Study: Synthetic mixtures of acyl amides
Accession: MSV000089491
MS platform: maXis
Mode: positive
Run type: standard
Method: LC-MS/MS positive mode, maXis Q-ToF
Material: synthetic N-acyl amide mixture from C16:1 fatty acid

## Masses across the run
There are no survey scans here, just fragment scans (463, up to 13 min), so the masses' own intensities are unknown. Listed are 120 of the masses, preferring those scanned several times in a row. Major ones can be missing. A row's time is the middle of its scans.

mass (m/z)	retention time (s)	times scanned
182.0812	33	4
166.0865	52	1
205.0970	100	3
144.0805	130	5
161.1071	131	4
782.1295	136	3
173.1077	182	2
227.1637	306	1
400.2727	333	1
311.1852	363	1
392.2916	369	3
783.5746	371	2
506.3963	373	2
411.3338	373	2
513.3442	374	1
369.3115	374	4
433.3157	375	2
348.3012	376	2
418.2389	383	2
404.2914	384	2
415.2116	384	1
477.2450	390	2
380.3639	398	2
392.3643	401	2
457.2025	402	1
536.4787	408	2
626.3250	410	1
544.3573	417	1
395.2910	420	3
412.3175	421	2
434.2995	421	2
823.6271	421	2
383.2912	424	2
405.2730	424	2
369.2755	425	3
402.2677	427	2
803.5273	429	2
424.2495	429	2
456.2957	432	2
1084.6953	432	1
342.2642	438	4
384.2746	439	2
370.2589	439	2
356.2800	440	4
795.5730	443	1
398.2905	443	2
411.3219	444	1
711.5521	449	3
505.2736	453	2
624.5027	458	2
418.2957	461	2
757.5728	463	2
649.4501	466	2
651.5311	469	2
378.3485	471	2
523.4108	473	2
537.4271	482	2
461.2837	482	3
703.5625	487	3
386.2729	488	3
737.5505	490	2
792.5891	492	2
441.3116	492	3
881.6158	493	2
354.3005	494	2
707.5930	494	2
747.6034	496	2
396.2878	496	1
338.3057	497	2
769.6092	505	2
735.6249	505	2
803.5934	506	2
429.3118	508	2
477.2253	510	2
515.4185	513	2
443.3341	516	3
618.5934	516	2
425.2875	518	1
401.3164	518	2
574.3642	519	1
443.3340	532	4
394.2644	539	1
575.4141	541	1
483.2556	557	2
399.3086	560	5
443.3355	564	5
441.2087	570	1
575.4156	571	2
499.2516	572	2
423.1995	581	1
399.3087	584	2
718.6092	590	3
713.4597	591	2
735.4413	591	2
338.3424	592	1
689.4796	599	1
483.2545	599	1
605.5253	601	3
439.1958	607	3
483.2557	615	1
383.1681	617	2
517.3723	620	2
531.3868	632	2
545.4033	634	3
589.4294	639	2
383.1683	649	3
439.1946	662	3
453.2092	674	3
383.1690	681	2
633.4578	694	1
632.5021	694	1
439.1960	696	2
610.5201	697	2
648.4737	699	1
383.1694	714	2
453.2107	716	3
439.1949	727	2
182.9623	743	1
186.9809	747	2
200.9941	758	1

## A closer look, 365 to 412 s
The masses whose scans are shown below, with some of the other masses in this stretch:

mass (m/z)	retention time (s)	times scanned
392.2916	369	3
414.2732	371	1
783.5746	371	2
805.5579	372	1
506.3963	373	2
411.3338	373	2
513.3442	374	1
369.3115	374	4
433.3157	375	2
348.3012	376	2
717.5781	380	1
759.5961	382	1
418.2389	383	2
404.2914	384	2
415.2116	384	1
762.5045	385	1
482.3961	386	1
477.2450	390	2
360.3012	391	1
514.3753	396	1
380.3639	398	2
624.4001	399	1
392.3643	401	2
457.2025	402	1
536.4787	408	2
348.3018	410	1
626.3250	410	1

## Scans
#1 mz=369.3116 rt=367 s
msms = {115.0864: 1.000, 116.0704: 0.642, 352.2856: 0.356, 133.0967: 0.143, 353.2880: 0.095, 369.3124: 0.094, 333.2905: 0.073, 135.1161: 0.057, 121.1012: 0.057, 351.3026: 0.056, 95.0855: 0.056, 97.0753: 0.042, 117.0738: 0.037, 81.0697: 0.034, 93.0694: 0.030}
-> C21H41N2O3+; most likely C21H40N2O3 as [M+H]+. No structure assigned. Estimated probability 0.97. Likely class: Carboxylic acids and derivatives.
Peak assignments:
95.0855 C7H11+
97.0753 C5H9N2+
115.0864 C5H11N2O+
116.0704 C5H10NO2+
121.1012 C9H13+
133.0967 C5H13N2O2+
135.1161 C10H15+
333.2905 C21H37N2O+
369.3124 C21H41N2O3+ precursor

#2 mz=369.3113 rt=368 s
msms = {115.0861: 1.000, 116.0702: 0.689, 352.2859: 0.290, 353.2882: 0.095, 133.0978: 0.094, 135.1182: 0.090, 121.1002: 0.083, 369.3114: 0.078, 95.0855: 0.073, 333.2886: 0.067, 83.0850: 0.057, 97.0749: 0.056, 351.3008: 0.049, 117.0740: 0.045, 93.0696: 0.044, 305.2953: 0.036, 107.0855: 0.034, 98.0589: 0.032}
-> C21H41N2O3+; most likely C21H40N2O3 as [M+H]+. No structure assigned. Estimated probability 0.96.
Peak assignments:
83.0850 C6H11+
93.0696 C7H9+
95.0855 C7H11+
97.0749 C5H9N2+
115.0861 C5H11N2O+
116.0702 C5H10NO2+
121.1002 C9H13+
133.0978 C5H13N2O2+
333.2886 C21H37N2O+
351.3008 C21H39N2O2+
369.3114 C21H41N2O3+ precursor

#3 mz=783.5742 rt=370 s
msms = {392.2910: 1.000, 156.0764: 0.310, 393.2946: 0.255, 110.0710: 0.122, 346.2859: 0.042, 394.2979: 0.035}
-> Possibly a dimer of the ion at 392.2910. Fragments with one fitting formula: 156.0764 C6H10N3O2+, 110.0710 C5H8N3+. Formula: undetermined. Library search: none.

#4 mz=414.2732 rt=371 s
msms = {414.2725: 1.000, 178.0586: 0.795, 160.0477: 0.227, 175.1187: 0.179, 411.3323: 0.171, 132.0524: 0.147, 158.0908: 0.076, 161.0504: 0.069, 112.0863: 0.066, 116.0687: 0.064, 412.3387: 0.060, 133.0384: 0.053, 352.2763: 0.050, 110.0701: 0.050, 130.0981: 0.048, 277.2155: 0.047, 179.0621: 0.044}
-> C22H37N3NaO3+; most likely C22H37N3O3 as [M+Na]+. No structure assigned. Estimated probability 0.85.
Ranked candidates for C22H37N3O3 [M+Na]+:
His-C16:1, CCCCCCC=CCCCCCCCC(=O)NC(Cc1ncc[nH]1)C(=O)O: 23%
not listed: 77%
Peak assignments:
112.0863 C5H10N3+
130.0981 C5H12N3O+
132.0524 C5H7N3Na+
133.0384 C7H5N2O+
160.0477 C6H7N3NaO+
178.0586 C6H9N3NaO2+
277.2155 C18H29O2+
414.2725 C22H37N3NaO3+ precursor

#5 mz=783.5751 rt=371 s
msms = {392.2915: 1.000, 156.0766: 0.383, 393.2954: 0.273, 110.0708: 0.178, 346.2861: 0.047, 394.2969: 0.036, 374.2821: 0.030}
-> Appears at about the same time as scan 4, and together they fit one molecule, C22H37N3O3, as [M+Na]+ there and [2M+H]+ here. So this ion is probably C44H75N6O6+.
Peak assignments:
110.0708 C5H8N3+
156.0766 C6H10N3O2+

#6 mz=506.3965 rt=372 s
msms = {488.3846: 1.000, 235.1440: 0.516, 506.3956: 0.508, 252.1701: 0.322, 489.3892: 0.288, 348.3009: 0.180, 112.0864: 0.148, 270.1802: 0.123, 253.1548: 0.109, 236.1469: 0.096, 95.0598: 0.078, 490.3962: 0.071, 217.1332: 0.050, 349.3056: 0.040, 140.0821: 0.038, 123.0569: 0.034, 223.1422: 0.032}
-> Ion formula C29H52N3O4+; adduct and structure open. Estimated probability 0.91.
Peak assignments:
95.0598 C5H7N2+
112.0864 C5H10N3+
217.1332 C13H17N2O+
235.1440 C13H19N2O2+
252.1701 C13H22N3O2+
253.1548 C13H21N2O3+
270.1802 C13H24N3O3+
348.3009 C21H38N3O+
488.3846 C29H50N3O3+
506.3956 C29H52N3O4+ precursor

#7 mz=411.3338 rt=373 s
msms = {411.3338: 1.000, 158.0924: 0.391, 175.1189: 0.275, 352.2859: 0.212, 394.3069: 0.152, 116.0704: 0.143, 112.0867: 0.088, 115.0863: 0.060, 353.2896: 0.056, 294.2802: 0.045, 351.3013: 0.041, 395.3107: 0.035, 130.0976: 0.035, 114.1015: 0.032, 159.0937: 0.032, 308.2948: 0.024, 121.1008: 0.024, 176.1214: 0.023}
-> Ion formula C22H43N4O3+; adduct and structure open. Estimated probability 1.00.
Peak assignments:
112.0867 C5H10N3+
114.1015 C5H12N3+
115.0863 C5H11N2O+
116.0704 C5H10NO2+
121.1008 C9H13+
130.0976 C5H12N3O+
158.0924 C6H12N3O2+
175.1189 C6H15N4O2+
308.2948 C20H38NO+
394.3069 C22H40N3O3+
411.3338 C22H43N4O3+ precursor

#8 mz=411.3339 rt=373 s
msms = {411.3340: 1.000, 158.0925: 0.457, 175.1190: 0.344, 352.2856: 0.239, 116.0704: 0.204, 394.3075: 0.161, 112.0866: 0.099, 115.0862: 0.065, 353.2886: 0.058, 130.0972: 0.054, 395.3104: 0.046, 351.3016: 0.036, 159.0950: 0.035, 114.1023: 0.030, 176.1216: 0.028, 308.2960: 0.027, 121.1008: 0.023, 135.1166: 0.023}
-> Ion formula C22H43N4O3+; adduct and structure open. Estimated probability 1.00.
Peak assignments:
112.0866 C5H10N3+
114.1023 C5H12N3+
115.0862 C5H11N2O+
116.0704 C5H10NO2+
121.1008 C9H13+
130.0972 C5H12N3O+
135.1166 C10H15+
158.0925 C6H12N3O2+
175.1190 C6H15N4O2+
411.3340 C22H43N4O3+ precursor

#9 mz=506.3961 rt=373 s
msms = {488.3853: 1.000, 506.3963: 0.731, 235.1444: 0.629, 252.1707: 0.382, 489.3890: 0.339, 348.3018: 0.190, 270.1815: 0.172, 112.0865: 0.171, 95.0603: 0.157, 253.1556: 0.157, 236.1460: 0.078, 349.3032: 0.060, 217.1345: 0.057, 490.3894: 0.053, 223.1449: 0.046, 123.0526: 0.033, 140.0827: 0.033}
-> Ion formula C29H52N3O4+; adduct and structure open. Estimated probability 0.91.
Peak assignments:
95.0603 C5H7N2+
112.0865 C5H10N3+
235.1444 C13H19N2O2+
252.1707 C13H22N3O2+
270.1815 C13H24N3O3+
348.3018 C23H40O2+•
488.3853 C29H50N3O3+
506.3963 C29H52N3O4+ precursor

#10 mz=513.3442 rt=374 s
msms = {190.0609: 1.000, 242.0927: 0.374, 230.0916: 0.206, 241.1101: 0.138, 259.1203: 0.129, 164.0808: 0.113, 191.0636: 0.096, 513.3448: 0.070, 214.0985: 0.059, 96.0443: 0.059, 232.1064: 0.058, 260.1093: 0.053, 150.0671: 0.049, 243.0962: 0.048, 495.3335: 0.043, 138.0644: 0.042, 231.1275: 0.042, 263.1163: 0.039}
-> Tentative composition C29H45N4O4+. Estimated probability 0.54.
Peak assignments:
96.0443 C5H6NO+
164.0808 C8H10N3O+
190.0609 C9H8N3O2+
230.0916 C12H12N3O2+
241.1101 C15H15NO2+•
242.0927 C13H12N3O2+
259.1203 C15H17NO3+•
495.3335 C29H43N4O3+
513.3448 C29H45N4O4+ precursor

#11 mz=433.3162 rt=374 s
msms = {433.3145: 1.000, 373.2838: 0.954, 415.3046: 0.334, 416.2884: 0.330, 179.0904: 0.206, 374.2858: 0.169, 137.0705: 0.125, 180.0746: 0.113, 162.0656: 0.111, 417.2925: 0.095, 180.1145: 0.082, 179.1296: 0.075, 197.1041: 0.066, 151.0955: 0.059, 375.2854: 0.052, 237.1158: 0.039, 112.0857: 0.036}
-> C22H42N4NaO3+; most likely C22H42N4O3 as [M+Na]+. No structure assigned. Estimated probability 0.80.
Peak assignments:
137.0705 C7H9N2O+
151.0955 C5H12N4Na+
162.0656 C8H8N3O+
179.0904 C6H12N4NaO+
179.1296 C9H15N4+
180.0746 C6H11N3NaO2+
415.3046 C22H40N4NaO2+
416.2884 C22H39N3NaO3+
433.3145 C22H42N4NaO3+ precursor

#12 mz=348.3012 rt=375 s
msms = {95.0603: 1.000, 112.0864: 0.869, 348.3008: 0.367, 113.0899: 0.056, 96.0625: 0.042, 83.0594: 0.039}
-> Ion formula C21H38N3O+; adduct and structure open. Estimated probability 1.00. Likely class: Fatty Acyls.
Peak assignments:
95.0603 C5H7N2+
112.0864 C5H10N3+
348.3008 C21H38N3O+ precursor

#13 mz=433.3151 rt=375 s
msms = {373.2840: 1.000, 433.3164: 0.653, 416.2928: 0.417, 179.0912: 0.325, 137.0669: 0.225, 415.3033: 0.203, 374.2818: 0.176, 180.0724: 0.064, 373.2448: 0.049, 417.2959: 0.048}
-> C22H42N4NaO3+; most likely C22H42N4O3 as [M+Na]+. No structure assigned.

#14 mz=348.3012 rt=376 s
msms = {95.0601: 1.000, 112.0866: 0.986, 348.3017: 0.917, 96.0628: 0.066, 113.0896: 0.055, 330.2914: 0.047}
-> Ion formula C21H38N3O+; adduct and structure open. Estimated probability 1.00.
Peak assignments:
95.0601 C5H7N2+
112.0866 C5H10N3+
348.3017 C21H38N3O+ precursor

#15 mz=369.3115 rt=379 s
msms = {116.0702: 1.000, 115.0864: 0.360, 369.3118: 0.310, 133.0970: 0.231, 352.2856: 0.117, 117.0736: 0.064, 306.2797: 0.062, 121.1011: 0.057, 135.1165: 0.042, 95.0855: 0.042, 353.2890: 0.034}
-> C21H41N2O3+; most likely C21H40N2O3 as [M+H]+. No structure assigned. Estimated probability 0.97. Likely class: Carboxylic acids and derivatives.
Peak assignments:
95.0855 C7H11+
115.0864 C5H11N2O+
116.0702 C5H10NO2+
121.1011 C9H13+
133.0970 C5H13N2O2+
135.1165 C10H15+
306.2797 C20H36NO+
369.3118 C21H41N2O3+ precursor

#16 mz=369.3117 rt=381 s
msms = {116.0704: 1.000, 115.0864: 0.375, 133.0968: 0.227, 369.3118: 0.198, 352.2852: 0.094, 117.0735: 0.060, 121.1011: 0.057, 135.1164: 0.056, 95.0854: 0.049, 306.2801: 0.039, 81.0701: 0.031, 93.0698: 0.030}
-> C21H41N2O3+; most likely C21H40N2O3 as [M+H]+. No structure assigned. Estimated probability 0.97.
Peak assignments:
95.0854 C7H11+
115.0864 C5H11N2O+
116.0704 C5H10NO2+
121.1011 C9H13+
133.0968 C5H13N2O2+
135.1164 C10H15+
352.2852 C21H38NO3+
369.3118 C21H41N2O3+ precursor

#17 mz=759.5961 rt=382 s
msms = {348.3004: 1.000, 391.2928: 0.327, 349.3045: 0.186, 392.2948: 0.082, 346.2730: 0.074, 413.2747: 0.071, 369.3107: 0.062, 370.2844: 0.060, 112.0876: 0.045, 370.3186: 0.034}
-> C42H80N4NaO6+; most likely C21H40N2O3 as [2M+Na]+. No structure assigned. Another ion of the same compound would help confirm this. Estimated probability 0.90.
Peak assignments:
112.0876 C5H10N3+
346.2730 C22H36NO2+
348.3004 C21H38N3O+
370.2844 C23H36N3O+
391.2928 C21H40N2NaO3+
413.2747 C20H37N4O5+

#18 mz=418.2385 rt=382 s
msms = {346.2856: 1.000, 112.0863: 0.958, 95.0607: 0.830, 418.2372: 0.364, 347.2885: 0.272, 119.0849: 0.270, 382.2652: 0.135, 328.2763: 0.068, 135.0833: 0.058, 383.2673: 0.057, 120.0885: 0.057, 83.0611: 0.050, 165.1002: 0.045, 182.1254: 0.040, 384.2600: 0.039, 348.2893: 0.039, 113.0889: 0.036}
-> Fragments with one fitting formula: 119.0849 C9H11+, 112.0863 C5H10N3+, 95.0607 C5H7N2+. Formula: undetermined. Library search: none.

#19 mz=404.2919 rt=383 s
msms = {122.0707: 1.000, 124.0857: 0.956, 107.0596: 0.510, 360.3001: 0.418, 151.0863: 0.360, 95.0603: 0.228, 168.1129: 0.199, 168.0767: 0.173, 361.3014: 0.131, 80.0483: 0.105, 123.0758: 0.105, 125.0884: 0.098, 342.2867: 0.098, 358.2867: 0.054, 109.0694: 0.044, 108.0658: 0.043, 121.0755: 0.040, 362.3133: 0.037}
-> Precursor loses CO2 to 360.3001. Fragments with one fitting formula: 168.1129 C8H14N3O+, 168.0767 C7H10N3O2+, 151.0863 C8H11N2O+, 122.0707 C6H8N3+, 107.0596 C6H7N2+, 95.0603 C5H7N2+. Formula: undetermined. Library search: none.

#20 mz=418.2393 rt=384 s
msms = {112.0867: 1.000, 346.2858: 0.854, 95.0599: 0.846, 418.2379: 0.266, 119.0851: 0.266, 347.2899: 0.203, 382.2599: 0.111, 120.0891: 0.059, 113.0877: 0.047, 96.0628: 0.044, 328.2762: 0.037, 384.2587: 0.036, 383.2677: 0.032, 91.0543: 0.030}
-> Fragments with one fitting formula: 119.0851 C9H11+, 112.0867 C5H10N3+, 95.0599 C5H7N2+. Formula: undetermined. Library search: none.

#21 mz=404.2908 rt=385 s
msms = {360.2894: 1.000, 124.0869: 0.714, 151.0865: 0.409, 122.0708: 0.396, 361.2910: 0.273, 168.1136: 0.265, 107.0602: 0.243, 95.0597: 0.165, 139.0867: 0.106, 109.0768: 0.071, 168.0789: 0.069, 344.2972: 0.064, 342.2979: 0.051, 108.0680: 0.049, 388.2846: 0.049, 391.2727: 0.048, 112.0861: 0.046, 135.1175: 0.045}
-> Tentative composition C23H38N3O3+. Estimated probability 0.70.
Ranked candidates for C23H37N3O3 [M+H]+:
CCCCCC1CCC(C(=O)Nc2ccc(N)cc2NC(=O)OC(C)(C)C)CC1: 13%
not listed: 87%
Peak assignments:
95.0597 C5H7N2+
107.0602 C6H7N2+
112.0861 C5H10N3+
122.0708 C6H8N3+
124.0869 C6H10N3+
135.1175 C10H15+
139.0867 C7H11N2O+
151.0865 C8H11N2O+
168.1136 C8H14N3O+

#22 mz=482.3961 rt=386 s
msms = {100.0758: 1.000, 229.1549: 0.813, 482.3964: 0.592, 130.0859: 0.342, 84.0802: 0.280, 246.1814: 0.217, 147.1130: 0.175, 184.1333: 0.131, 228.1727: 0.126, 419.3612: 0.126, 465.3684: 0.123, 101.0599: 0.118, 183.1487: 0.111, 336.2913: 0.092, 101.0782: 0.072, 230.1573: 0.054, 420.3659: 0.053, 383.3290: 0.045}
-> Best formula C27H51N3O4 as [M+H]+; not identified further.
Peak assignments:
84.0802 C5H10N+
100.0758 C5H10NO+
101.0599 C5H9O2+
130.0859 C6H12NO2+
147.1130 C6H15N2O2+
183.1487 C10H19N2O+
184.1333 C10H18NO2+
229.1549 C11H21N2O3+
246.1814 C11H24N3O3+
419.3612 C26H47N2O2+
465.3684 C27H49N2O4+
482.3964 C27H52N3O4+ precursor

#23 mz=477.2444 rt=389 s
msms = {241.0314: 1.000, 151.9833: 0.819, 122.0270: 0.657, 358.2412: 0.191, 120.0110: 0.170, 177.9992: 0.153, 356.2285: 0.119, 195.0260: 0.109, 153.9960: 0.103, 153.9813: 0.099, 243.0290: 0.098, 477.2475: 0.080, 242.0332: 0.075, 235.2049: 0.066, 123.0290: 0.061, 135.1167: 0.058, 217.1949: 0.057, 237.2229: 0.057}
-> Fragments with one fitting formula: 135.1167 C10H15+. Formula: undetermined. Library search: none.

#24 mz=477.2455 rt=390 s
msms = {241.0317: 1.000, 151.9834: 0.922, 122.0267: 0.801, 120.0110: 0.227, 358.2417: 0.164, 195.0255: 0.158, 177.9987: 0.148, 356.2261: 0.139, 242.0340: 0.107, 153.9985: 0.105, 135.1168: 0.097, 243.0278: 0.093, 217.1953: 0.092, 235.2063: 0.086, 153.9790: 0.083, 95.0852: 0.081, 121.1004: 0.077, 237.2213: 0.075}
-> Fragments with one fitting formula: 135.1168 C10H15+, 121.1004 C9H13+, 95.0852 C7H11+. Formula: undetermined. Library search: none.

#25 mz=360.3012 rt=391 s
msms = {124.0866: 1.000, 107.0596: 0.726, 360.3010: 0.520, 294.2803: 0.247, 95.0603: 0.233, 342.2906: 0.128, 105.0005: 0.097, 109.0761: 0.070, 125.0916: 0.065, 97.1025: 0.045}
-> C22H38N3O+; most likely C22H37N3O as [M+H]+. No structure assigned. Estimated probability 0.88.
Ranked candidates for C22H37N3O [M+H]+:
N-(2-pyrazin-2-ylethyl)hexadec-9-enamide, CCCCCCC=CCCCCCCCC(=O)NCCc1cnccn1: 16%
N-(2-pyrimidin-5-ylethyl)hexadec-9-enamide, CCCCCCC=CCCCCCCCC(=O)NCCc1cncnc1: 8%
not listed: 76%
Peak assignments:
95.0603 C5H7N2+
107.0596 C6H7N2+
109.0761 C6H9N2+
124.0866 C6H10N3+
342.2906 C22H36N3+
360.3010 C22H38N3O+ precursor

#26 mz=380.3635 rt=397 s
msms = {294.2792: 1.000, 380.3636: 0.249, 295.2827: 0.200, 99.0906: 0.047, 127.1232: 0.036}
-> Ranked ion formulas (unconfirmed): C23H46N3O+, score 0.66. Top candidate: [M+H]+ of C23H45N3O. If C23H46N3O+: assigned product ions: 294.2792 C19H36NO+, 99.0906 C5H11N2+. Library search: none.

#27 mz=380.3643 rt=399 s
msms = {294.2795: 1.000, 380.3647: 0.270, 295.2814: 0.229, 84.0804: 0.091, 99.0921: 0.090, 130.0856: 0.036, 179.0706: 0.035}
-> Ranked ion formulas (unconfirmed): C23H46N3O+, score 0.61. Top candidate: [M+H]+ of C23H45N3O. If C23H46N3O+: assigned product ions: 294.2795 C19H36NO+, 99.0921 C5H11N2+, 84.0804 C5H10N+. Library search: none.

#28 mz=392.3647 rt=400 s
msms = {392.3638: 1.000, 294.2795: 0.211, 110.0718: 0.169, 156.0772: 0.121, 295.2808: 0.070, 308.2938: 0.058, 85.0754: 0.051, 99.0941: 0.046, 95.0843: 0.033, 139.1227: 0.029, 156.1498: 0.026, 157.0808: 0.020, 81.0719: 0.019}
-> Fragments with one fitting formula: 139.1227 C8H15N2+, 85.0754 C4H9N2+. Formula: undetermined. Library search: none.

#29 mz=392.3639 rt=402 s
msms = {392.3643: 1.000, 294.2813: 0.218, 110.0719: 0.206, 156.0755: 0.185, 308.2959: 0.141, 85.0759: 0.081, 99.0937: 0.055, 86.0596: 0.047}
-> Fragments with one fitting formula: 86.0596 C4H8NO+, 85.0759 C4H9N2+. Formula: undetermined. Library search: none.

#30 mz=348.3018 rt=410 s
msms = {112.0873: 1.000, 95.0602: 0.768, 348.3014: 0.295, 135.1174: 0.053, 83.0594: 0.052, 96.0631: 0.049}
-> C21H38N3O+; most likely C21H37N3O as [M+H]+. No structure assigned. Estimated probability 0.98. Likely class: Fatty Acyls.
Peak assignments:
83.0594 C4H7N2+
95.0602 C5H7N2+
112.0873 C5H10N3+
135.1174 C10H15+
348.3014 C21H38N3O+ precursor

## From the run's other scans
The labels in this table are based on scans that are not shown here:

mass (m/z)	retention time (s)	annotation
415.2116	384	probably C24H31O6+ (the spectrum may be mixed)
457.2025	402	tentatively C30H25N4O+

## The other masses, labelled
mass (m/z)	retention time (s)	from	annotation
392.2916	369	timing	probably [M+H]+ of the molecule that gives 414.2732 (C22H37N3O3)
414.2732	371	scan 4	probably C22H37N3O3 [M+Na]+
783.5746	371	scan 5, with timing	probably [2M+H]+ of the molecule that gives 414.2732 (C22H37N3O3)
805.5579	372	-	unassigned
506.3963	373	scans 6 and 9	C29H52N3O4+
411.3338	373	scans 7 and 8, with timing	probably [M+H]+ of the molecule that gives 433.3157 (C22H42N4O3)
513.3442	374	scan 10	tentatively C29H45N4O4+
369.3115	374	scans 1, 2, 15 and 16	probably C21H40N2O3 [M+H]+
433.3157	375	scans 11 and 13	probably C22H42N4O3 [M+Na]+
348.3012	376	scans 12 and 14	C21H38N3O+
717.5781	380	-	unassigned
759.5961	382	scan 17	probably C21H40N2O3 [2M+Na]+
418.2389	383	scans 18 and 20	unassigned
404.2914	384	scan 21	tentatively C23H38N3O3+
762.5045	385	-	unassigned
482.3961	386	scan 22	probably C27H51N3O4 [M+H]+
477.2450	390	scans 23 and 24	unassigned
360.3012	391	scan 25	probably C22H37N3O [M+H]+
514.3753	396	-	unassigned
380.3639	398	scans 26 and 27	unassigned
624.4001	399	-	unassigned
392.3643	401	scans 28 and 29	unassigned
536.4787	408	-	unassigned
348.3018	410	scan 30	probably C21H37N3O [M+H]+
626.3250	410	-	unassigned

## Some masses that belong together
- At 371 s, 3 masses probably come from one molecule, C22H37N3O3: 414.2732 [M+Na]+, 392.2916 [M+H]+ and 783.5746 [2M+H]+.
- At 375 s, 2 masses probably come from one molecule, C22H42N4O3: 433.3157 [M+Na]+ and 411.3338 [M+H]+.